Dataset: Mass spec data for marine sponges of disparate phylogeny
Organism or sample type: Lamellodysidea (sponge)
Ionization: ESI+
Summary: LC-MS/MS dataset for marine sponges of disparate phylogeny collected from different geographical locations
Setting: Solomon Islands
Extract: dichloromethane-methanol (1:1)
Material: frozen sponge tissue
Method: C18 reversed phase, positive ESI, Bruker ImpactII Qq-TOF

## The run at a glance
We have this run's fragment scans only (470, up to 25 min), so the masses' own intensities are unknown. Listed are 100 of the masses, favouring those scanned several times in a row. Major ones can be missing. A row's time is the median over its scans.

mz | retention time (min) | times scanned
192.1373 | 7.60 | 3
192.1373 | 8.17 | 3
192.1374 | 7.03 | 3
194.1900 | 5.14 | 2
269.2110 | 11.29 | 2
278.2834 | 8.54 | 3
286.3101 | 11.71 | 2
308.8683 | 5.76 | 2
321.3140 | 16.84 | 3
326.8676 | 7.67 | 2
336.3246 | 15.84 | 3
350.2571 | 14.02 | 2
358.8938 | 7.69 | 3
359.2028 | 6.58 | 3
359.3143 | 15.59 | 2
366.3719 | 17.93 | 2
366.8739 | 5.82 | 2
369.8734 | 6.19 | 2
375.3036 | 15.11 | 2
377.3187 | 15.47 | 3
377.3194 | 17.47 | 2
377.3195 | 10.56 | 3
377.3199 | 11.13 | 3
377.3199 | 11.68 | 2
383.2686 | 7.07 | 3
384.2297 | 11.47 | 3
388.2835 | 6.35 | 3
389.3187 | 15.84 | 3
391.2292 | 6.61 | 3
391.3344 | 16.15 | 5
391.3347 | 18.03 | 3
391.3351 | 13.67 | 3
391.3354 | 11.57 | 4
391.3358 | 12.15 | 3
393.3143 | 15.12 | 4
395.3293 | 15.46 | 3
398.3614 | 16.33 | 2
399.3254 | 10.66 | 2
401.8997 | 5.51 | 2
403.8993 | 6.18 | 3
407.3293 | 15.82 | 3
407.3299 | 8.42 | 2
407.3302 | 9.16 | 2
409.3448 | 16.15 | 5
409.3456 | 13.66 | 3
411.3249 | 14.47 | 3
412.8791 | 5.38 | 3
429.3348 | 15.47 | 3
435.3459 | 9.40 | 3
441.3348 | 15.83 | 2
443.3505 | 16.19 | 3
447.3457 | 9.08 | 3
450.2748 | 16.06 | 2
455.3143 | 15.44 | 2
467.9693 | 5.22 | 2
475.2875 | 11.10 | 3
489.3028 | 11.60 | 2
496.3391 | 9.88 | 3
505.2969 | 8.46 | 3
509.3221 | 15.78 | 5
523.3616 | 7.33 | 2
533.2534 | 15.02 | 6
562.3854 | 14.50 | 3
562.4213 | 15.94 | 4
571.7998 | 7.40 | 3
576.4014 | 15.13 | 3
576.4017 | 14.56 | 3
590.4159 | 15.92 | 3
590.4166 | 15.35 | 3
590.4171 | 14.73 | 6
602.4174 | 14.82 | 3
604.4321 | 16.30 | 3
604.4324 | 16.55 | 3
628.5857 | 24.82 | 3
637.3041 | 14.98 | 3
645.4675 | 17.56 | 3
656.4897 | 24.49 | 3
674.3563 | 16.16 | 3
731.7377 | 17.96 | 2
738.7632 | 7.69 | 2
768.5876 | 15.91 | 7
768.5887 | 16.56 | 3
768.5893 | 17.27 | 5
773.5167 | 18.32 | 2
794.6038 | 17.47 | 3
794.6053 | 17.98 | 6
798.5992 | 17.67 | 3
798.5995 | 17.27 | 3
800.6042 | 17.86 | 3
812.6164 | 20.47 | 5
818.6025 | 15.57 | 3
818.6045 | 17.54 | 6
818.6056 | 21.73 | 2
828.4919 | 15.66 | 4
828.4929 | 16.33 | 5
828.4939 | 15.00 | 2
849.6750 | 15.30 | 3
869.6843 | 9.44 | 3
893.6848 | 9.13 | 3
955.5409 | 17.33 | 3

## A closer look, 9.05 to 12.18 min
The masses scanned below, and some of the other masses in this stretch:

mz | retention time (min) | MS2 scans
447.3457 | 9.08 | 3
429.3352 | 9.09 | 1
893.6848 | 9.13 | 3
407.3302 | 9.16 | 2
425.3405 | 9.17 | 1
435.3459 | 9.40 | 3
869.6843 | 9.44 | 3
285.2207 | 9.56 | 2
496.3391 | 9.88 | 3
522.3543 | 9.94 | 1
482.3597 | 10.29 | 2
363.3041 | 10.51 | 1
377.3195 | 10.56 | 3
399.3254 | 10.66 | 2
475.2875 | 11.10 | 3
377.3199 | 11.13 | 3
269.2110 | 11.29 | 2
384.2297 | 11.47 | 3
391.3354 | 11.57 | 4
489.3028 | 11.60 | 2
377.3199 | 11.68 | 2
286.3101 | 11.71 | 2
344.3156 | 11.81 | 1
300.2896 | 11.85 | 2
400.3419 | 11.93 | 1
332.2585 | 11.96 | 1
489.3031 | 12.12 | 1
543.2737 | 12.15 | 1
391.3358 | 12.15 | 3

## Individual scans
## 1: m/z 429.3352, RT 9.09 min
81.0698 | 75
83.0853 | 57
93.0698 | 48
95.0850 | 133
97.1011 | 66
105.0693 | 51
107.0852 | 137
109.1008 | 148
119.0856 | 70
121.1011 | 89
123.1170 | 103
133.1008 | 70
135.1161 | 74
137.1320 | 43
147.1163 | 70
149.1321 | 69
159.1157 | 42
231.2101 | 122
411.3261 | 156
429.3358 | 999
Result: Composition C28H45O3+; not identified further. Estimated probability 1.00.
Assigned peaks:
  m/z 81.0698 C6H9+
  m/z 83.0853 C6H11+
  m/z 93.0698 C7H9+
  m/z 95.0850 C7H11+
  m/z 97.1011 C7H13+
  m/z 105.0693 C8H9+
  m/z 107.0852 C8H11+
  m/z 109.1008 C8H13+
  m/z 119.0856 C9H11+
  m/z 121.1011 C9H13+
  m/z 123.1170 C9H15+
  m/z 133.1008 C10H13+
  m/z 135.1161 C10H15+
  m/z 137.1320 C10H17+
  m/z 147.1163 C11H15+
  m/z 149.1321 C11H17+
  m/z 159.1157 C12H15+
  m/z 231.2101 C17H27+ loss of C11H18O3
  m/z 411.3261 C28H43O2+ loss of H2O
  m/z 429.3358 C28H45O3+ (precursor)

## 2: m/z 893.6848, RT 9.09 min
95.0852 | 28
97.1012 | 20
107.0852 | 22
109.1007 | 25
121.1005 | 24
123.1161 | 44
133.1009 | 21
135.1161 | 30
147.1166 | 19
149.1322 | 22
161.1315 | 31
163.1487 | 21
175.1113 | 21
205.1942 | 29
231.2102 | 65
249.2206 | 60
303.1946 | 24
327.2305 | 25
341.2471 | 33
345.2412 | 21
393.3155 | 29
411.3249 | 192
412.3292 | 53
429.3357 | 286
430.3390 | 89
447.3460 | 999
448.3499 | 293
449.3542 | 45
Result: Composition C56H93O8+; not identified further. Estimated probability 0.96. Class: Steroids and steroid derivatives.
Assigned peaks:
  m/z 123.1161 C9H15+
  m/z 231.2102 C17H27+
  m/z 249.2206 C17H29O+
  m/z 411.3249 C28H43O2+
  m/z 429.3357 C28H45O3+
  m/z 447.3460 C28H47O4+

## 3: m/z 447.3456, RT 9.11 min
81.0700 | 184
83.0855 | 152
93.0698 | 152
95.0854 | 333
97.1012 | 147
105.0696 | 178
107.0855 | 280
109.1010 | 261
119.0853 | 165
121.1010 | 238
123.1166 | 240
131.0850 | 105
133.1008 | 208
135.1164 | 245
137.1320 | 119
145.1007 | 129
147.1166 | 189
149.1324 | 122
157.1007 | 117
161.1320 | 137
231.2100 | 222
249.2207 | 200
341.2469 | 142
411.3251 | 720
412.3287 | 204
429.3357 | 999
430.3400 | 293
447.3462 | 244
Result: Composition C28H47O4+; not identified further. Estimated probability 1.00. Class: Steroids and steroid derivatives.
Assigned peaks:
  m/z 81.0700 C6H9+
  m/z 83.0855 C6H11+
  m/z 93.0698 C7H9+
  m/z 95.0854 C7H11+
  m/z 97.1012 C7H13+
  m/z 105.0696 C8H9+
  m/z 107.0855 C8H11+
  m/z 109.1010 C8H13+
  m/z 119.0853 C9H11+
  m/z 121.1010 C9H13+
  m/z 123.1166 C9H15+
  m/z 131.0850 C10H11+
  m/z 133.1008 C10H13+
  m/z 135.1164 C10H15+
  m/z 137.1320 C10H17+
  m/z 145.1007 C11H13+
  m/z 147.1166 C11H15+
  m/z 149.1324 C11H17+
  m/z 157.1007 C12H13+
  m/z 161.1320 C12H17+
  m/z 231.2100 C17H27+
  m/z 249.2207 C17H29O+ loss of C11H18O3
  m/z 411.3251 C28H43O2+ loss of 2 H2O
  m/z 429.3357 C28H45O3+ loss of H2O
  m/z 447.3462 C28H47O4+ (precursor)

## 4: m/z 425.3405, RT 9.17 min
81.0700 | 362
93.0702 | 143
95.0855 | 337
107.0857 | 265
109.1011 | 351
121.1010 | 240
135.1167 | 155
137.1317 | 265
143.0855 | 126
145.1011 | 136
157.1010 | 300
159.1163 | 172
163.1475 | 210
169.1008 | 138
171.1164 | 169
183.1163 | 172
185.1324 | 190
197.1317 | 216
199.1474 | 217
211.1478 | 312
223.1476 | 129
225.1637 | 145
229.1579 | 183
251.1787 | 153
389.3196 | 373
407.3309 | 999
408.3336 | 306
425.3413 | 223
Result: Composition C29H45O2+; not identified further. Estimated probability 1.00. Class: Steroids and steroid derivatives.
Assigned peaks:
  m/z 81.0700 C6H9+
  m/z 93.0702 C7H9+
  m/z 95.0855 C7H11+
  m/z 107.0857 C8H11+
  m/z 109.1011 C8H13+
  m/z 121.1010 C9H13+
  m/z 135.1167 C10H15+
  m/z 137.1317 C10H17+
  m/z 143.0855 C11H11+
  m/z 145.1011 C11H13+
  m/z 157.1010 C12H13+
  m/z 159.1163 C12H15+
  m/z 163.1475 C12H19+
  m/z 169.1008 C13H13+
  m/z 171.1164 C13H15+
  m/z 183.1163 C14H15+
  m/z 185.1324 C14H17+
  m/z 197.1317 C15H17+
  m/z 199.1474 C15H19+
  m/z 211.1478 C16H19+
  m/z 223.1476 C17H19+
  m/z 225.1637 C17H21+
  m/z 229.1579 C16H21O+ loss of C13H24O
  m/z 251.1787 C19H23+ loss of C10H22O2
  m/z 389.3196 C29H41+ loss of 2 H2O
  m/z 407.3309 C29H43O+ loss of H2O
  m/z 425.3413 C29H45O2+ (precursor)

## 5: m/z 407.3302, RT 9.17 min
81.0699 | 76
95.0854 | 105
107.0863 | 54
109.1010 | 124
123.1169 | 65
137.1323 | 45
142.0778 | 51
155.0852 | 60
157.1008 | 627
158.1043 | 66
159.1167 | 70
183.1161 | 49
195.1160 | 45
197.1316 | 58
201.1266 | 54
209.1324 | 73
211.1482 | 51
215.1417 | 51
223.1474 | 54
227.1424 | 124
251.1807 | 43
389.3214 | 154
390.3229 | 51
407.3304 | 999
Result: Best ion formula, uncertain: C29H43O+. Estimated probability 0.78.
Assigned peaks:
  m/z 81.0699 C6H9+
  m/z 95.0854 C7H11+
  m/z 109.1010 C8H13+
  m/z 123.1169 C9H15+
  m/z 137.1323 C10H17+
  m/z 155.0852 C12H11+
  m/z 157.1008 C12H13+
  m/z 159.1167 C12H15+
  m/z 183.1161 C14H15+
  m/z 195.1160 C15H15+
  m/z 197.1316 C15H17+
  m/z 201.1266 C14H17O+
  m/z 209.1324 C16H17+ loss of C13H26O
  m/z 211.1482 C16H19+ loss of C13H24O
  m/z 215.1417 C15H19O+ loss of C14H24
  m/z 223.1474 C17H19+ loss of C12H24O
  m/z 227.1424 C16H19O+ loss of C13H24
  m/z 407.3304 C29H43O+ (precursor)

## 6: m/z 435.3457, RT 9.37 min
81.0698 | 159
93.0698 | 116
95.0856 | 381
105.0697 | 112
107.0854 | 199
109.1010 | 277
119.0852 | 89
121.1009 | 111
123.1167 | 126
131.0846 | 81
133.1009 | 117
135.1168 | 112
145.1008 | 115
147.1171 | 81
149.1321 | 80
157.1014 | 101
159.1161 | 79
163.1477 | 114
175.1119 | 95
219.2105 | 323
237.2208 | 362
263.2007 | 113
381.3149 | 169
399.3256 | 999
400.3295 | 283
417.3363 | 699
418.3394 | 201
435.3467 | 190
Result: Composition C27H47O4+; not identified further. Estimated probability 1.00.
Assigned peaks:
  m/z 81.0698 C6H9+
  m/z 93.0698 C7H9+
  m/z 95.0856 C7H11+
  m/z 105.0697 C8H9+
  m/z 107.0854 C8H11+
  m/z 109.1010 C8H13+
  m/z 119.0852 C9H11+
  m/z 121.1009 C9H13+
  m/z 123.1167 C9H15+
  m/z 131.0846 C10H11+
  m/z 133.1009 C10H13+
  m/z 135.1168 C10H15+
  m/z 145.1008 C11H13+
  m/z 147.1171 C11H15+
  m/z 149.1321 C11H17+
  m/z 157.1014 C12H13+
  m/z 159.1161 C12H15+
  m/z 163.1477 C12H19+
  m/z 175.1119 C12H15O+
  m/z 219.2105 C16H27+
  m/z 237.2208 C16H29O+ loss of C11H18O3
  m/z 263.2007 C17H27O2+ loss of C10H20O2
  m/z 381.3149 C27H41O+ loss of 3 H2O
  m/z 399.3256 C27H43O2+ loss of 2 H2O
  m/z 417.3363 C27H45O3+ loss of H2O
  m/z 435.3467 C27H47O4+ (precursor)

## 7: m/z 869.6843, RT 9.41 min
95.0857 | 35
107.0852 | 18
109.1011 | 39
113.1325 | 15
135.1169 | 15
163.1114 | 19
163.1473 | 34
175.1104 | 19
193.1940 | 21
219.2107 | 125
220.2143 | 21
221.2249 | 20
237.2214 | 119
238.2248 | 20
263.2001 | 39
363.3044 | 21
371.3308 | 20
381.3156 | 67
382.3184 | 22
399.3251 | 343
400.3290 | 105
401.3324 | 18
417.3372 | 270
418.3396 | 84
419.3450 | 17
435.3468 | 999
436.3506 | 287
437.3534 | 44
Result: Composition C54H93O8+; not identified further. Estimated probability 0.97.
Assigned peaks:
  m/z 219.2107 C16H27+
  m/z 237.2214 C16H29O+
  m/z 381.3156 C27H41O+
  m/z 399.3251 C27H43O2+
  m/z 417.3372 C27H45O3+
  m/z 435.3468 C27H47O4+

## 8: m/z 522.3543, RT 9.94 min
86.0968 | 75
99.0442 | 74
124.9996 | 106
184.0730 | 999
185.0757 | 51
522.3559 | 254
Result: Composition C26H53NO7P+; not identified further. Estimated probability 1.00. Class: Glycerophospholipids.
Assigned peaks:
  m/z 86.0968 C5H12N+
  m/z 99.0442 C5H7O2+
  m/z 124.9996 C2H6O4P+
  m/z 184.0730 C5H15NO4P+
  m/z 522.3559 C26H53NO7P+ (precursor)

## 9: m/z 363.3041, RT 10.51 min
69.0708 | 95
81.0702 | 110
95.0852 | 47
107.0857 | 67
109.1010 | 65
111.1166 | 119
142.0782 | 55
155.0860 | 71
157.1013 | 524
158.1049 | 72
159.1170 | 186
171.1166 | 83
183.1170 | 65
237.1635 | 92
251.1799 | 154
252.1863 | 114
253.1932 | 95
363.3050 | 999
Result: Composition C27H39+; not identified further. Estimated probability 0.95. Class: Steroids and steroid derivatives.
Assigned peaks:
  m/z 81.0702 C6H9+
  m/z 95.0852 C7H11+
  m/z 107.0857 C8H11+
  m/z 109.1010 C8H13+
  m/z 111.1166 C8H15+
  m/z 142.0782 C11H10+•
  m/z 155.0860 C12H11+
  m/z 157.1013 C12H13+
  m/z 159.1170 C12H15+
  m/z 171.1166 C13H15+ loss of C14H24
  m/z 183.1170 C14H15+ loss of C13H24
  m/z 237.1635 C18H21+ loss of C9H18
  m/z 251.1799 C19H23+ loss of C8H16
  m/z 252.1863 C19H24+•
  m/z 253.1932 C19H25+ loss of C8H14
  m/z 363.3050 C27H39+ (precursor)

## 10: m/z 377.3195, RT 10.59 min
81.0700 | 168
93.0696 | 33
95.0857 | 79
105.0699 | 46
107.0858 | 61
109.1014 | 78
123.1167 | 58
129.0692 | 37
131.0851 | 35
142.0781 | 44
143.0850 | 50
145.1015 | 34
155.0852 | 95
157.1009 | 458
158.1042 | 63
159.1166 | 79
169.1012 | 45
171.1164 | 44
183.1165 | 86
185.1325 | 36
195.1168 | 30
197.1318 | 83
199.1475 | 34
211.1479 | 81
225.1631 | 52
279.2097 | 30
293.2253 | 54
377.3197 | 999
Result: Composition C28H41+; not identified further. Estimated probability 0.98.
Assigned peaks:
  m/z 81.0700 C6H9+
  m/z 93.0696 C7H9+
  m/z 95.0857 C7H11+
  m/z 105.0699 C8H9+
  m/z 107.0858 C8H11+
  m/z 109.1014 C8H13+
  m/z 123.1167 C9H15+
  m/z 129.0692 C10H9+
  m/z 131.0851 C10H11+
  m/z 143.0850 C11H11+
  m/z 145.1015 C11H13+
  m/z 155.0852 C12H11+
  m/z 157.1009 C12H13+
  m/z 159.1166 C12H15+
  m/z 169.1012 C13H13+
  m/z 171.1164 C13H15+
  m/z 183.1165 C14H15+ loss of C14H26
  m/z 185.1325 C14H17+ loss of C14H24
  m/z 195.1168 C15H15+ loss of C13H26
  m/z 197.1318 C15H17+ loss of C13H24
  m/z 199.1475 C15H19+ loss of C13H22
  m/z 211.1479 C16H19+ loss of C12H22
  m/z 225.1631 C17H21+ loss of C11H20
  m/z 279.2097 C21H27+ loss of C7H14
  m/z 293.2253 C22H29+ loss of C6H12
  m/z 377.3197 C28H41+ (precursor)

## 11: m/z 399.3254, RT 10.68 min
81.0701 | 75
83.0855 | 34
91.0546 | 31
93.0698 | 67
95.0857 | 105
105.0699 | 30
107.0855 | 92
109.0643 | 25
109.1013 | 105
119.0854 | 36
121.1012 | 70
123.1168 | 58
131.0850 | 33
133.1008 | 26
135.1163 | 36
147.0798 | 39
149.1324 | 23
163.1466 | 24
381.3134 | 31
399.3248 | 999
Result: Composition C27H43O2+; not identified further. Estimated probability 1.00.
Assigned peaks:
  m/z 81.0701 C6H9+
  m/z 83.0855 C6H11+
  m/z 91.0546 C7H7+
  m/z 93.0698 C7H9+
  m/z 95.0857 C7H11+
  m/z 105.0699 C8H9+
  m/z 107.0855 C8H11+
  m/z 109.0643 C7H9O+
  m/z 109.1013 C8H13+
  m/z 119.0854 C9H11+
  m/z 121.1012 C9H13+
  m/z 123.1168 C9H15+
  m/z 131.0850 C10H11+
  m/z 133.1008 C10H13+
  m/z 135.1163 C10H15+
  m/z 147.0798 C10H11O+
  m/z 149.1324 C11H17+
  m/z 381.3134 C27H41O+ loss of H2O
  m/z 399.3248 C27H43O2+ (precursor)

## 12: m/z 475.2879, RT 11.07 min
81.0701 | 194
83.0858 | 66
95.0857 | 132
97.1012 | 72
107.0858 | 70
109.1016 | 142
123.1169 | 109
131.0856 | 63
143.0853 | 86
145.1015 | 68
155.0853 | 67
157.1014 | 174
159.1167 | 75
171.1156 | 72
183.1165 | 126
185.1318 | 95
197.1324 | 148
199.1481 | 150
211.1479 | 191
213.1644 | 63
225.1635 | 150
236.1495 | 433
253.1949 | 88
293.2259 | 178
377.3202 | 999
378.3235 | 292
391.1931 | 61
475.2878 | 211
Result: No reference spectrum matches. No confident formula. Small ions: 171.1156 C13H15+, 159.1167 C12H15+, 157.1014 C12H13+, 155.0853 C12H11+, 145.1015 C11H13+, 143.0853 C11H11+, 131.0856 C10H11+, 123.1169 C9H15+, 109.1016 C8H13+, 107.0858 C8H11+, 97.1012 C7H13+, 95.0857 C7H11+, 83.0858 C6H11+, 81.0701 C6H9+.

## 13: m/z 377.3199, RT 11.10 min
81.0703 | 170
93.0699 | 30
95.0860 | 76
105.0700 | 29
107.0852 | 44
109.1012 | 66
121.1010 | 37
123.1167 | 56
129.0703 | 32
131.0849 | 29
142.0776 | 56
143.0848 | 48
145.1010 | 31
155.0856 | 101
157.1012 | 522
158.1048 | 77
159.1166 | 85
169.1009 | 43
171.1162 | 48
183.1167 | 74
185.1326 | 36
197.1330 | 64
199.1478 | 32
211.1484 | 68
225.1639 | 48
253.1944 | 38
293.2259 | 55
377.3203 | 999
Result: Composition C28H41+; not identified further. Estimated probability 0.93. Class: Steroids and steroid derivatives.
Assigned peaks:
  m/z 81.0703 C6H9+
  m/z 93.0699 C7H9+
  m/z 95.0860 C7H11+
  m/z 105.0700 C8H9+
  m/z 107.0852 C8H11+
  m/z 109.1012 C8H13+
  m/z 121.1010 C9H13+
  m/z 123.1167 C9H15+
  m/z 129.0703 C10H9+
  m/z 131.0849 C10H11+
  m/z 142.0776 C11H10+•
  m/z 143.0848 C11H11+
  m/z 145.1010 C11H13+
  m/z 155.0856 C12H11+
  m/z 157.1012 C12H13+
  m/z 159.1166 C12H15+
  m/z 169.1009 C13H13+
  m/z 171.1162 C13H15+
  m/z 183.1167 C14H15+ loss of C14H26
  m/z 185.1326 C14H17+ loss of C14H24
  m/z 199.1478 C15H19+ loss of C13H22
  m/z 211.1484 C16H19+ loss of C12H22
  m/z 225.1639 C17H21+ loss of C11H20
  m/z 253.1944 C19H25+ loss of C9H16
  m/z 293.2259 C22H29+ loss of C6H12
  m/z 377.3203 C28H41+ (precursor)

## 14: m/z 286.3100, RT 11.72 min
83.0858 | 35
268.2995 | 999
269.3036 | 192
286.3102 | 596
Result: [M+H]+ of C18H39NO; a weak lead is 1-aminooctadecan-4-ol, CCCCCCCCCCCCCCC(O)CCCN or something close to it. Estimated probability 0.53.
Assigned peaks:
  m/z 268.2995 C18H38N+ loss of H2O
  m/z 286.3102 C18H40NO+ (precursor)

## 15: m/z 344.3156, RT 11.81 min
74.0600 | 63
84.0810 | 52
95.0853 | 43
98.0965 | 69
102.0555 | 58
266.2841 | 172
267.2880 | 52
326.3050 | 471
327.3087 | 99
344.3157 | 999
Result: Likely the lipid Cer 20:0;O2 (C20H41NO3, [M+H]+). Estimated probability 0.85.
Assigned peaks:
  m/z 74.0600 C3H8NO+
  m/z 84.0810 C5H10N+
  m/z 95.0853 C7H11+
  m/z 98.0965 C6H12N+
  m/z 102.0555 C4H8NO2+
  m/z 266.2841 C18H36N+ loss of C2H6O3
  m/z 326.3050 C20H40NO2+ loss of H2O
  m/z 344.3157 C20H42NO3+ (precursor)

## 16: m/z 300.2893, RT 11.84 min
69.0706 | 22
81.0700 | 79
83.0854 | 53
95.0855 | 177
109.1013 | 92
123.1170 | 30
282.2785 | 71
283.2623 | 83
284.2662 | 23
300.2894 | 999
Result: [M+H]+ of C18H37NO2; probably Palmitoylethanolamide, CCCCCCCCCCCCCCCC(=O)NCCO or a near isomer. Estimated probability 0.73. Class: Organonitrogen compounds.
Assigned peaks:
  m/z 69.0706 C5H9+
  m/z 81.0700 C6H9+
  m/z 83.0854 C6H11+
  m/z 95.0855 C7H11+
  m/z 109.1013 C8H13+
  m/z 123.1170 C9H15+
  m/z 282.2785 C18H36NO+ loss of H2O
  m/z 283.2623 C18H35O2+ loss of NH3
  m/z 300.2894 C18H38NO2+ (precursor)

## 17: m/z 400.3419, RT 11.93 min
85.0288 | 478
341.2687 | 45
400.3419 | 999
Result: Composition C23H46NO4+; not identified further. Estimated probability 1.00. Class: Fatty Acyls.
Assigned peaks:
  m/z 85.0288 C4H5O2+
  m/z 341.2687 C20H37O4+ loss of C3H9N
  m/z 400.3419 C23H46NO4+ (precursor)

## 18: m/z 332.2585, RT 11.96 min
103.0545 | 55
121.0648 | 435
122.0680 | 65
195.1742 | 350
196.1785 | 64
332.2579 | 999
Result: Composition C21H34NO2+; not identified further. Estimated probability 1.00. Class: Phenols.
Assigned peaks:
  m/z 103.0545 C8H7+
  m/z 121.0648 C8H9O+
  m/z 195.1742 C13H23O+ loss of C8H11NO
  m/z 332.2579 C21H34NO2+ (precursor)

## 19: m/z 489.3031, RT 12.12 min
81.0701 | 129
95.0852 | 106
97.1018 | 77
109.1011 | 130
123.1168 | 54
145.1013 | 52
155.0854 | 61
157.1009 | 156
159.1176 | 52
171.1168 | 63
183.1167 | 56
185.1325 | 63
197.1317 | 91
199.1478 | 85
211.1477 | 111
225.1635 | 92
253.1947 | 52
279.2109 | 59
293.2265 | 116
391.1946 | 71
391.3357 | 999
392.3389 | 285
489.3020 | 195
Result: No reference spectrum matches. No confident formula. Small ions: 171.1168 C13H15+, 157.1009 C12H13+, 155.0854 C12H11+, 145.1013 C11H13+, 123.1168 C9H15+, 109.1011 C8H13+, 95.0852 C7H11+, 81.0701 C6H9+.

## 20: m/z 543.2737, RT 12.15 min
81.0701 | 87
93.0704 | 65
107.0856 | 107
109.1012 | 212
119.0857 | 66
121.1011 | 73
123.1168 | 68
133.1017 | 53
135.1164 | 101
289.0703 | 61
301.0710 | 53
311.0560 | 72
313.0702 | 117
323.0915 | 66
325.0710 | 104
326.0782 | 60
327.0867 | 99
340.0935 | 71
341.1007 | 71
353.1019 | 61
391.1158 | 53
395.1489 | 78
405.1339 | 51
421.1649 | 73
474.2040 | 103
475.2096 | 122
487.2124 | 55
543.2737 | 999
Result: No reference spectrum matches. Tentative formulas, best first: C34H39O6+, score 0.41. Mass differences fit C4H8 to 487.2124, C5H8 to 475.2096. Small ions: 135.1164 C10H15+, 123.1168 C9H15+, 121.1011 C9H13+, 119.0857 C9H11+, 109.1012 C8H13+, 107.0856 C8H11+, 93.0704 C7H9+, 81.0701 C6H9+.

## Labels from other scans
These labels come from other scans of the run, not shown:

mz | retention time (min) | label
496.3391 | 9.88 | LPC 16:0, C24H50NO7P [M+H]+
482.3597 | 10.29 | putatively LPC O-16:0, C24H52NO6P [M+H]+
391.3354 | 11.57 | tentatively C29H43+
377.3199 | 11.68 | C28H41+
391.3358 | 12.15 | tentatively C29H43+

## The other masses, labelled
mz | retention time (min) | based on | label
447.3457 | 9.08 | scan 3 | C28H47O4+
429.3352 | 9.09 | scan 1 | C28H45O3+
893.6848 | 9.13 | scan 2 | C56H93O8+
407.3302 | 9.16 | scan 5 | tentatively C29H43O+
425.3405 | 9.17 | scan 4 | C29H45O2+
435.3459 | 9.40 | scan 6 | C27H47O4+
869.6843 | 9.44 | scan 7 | C54H93O8+
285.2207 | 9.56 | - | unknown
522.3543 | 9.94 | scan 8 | C26H53NO7P+
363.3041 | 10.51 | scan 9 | C27H39+
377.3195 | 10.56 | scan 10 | C28H41+
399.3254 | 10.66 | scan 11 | C27H43O2+
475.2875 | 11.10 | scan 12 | unknown
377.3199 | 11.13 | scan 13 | C28H41+
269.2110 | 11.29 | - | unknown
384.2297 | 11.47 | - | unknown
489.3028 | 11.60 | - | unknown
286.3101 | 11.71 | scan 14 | tentatively 1-aminooctadecan-4-ol or an isomer, C18H39NO [M+H]+
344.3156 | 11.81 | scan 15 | likely Cer 20:0;O2, C20H41NO3 [M+H]+
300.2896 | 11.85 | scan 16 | likely Palmitoylethanolamide or an isomer, C18H37NO2 [M+H]+
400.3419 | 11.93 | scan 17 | C23H46NO4+
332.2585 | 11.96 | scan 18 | C21H34NO2+
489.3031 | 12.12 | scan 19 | unknown
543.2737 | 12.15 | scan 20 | unknown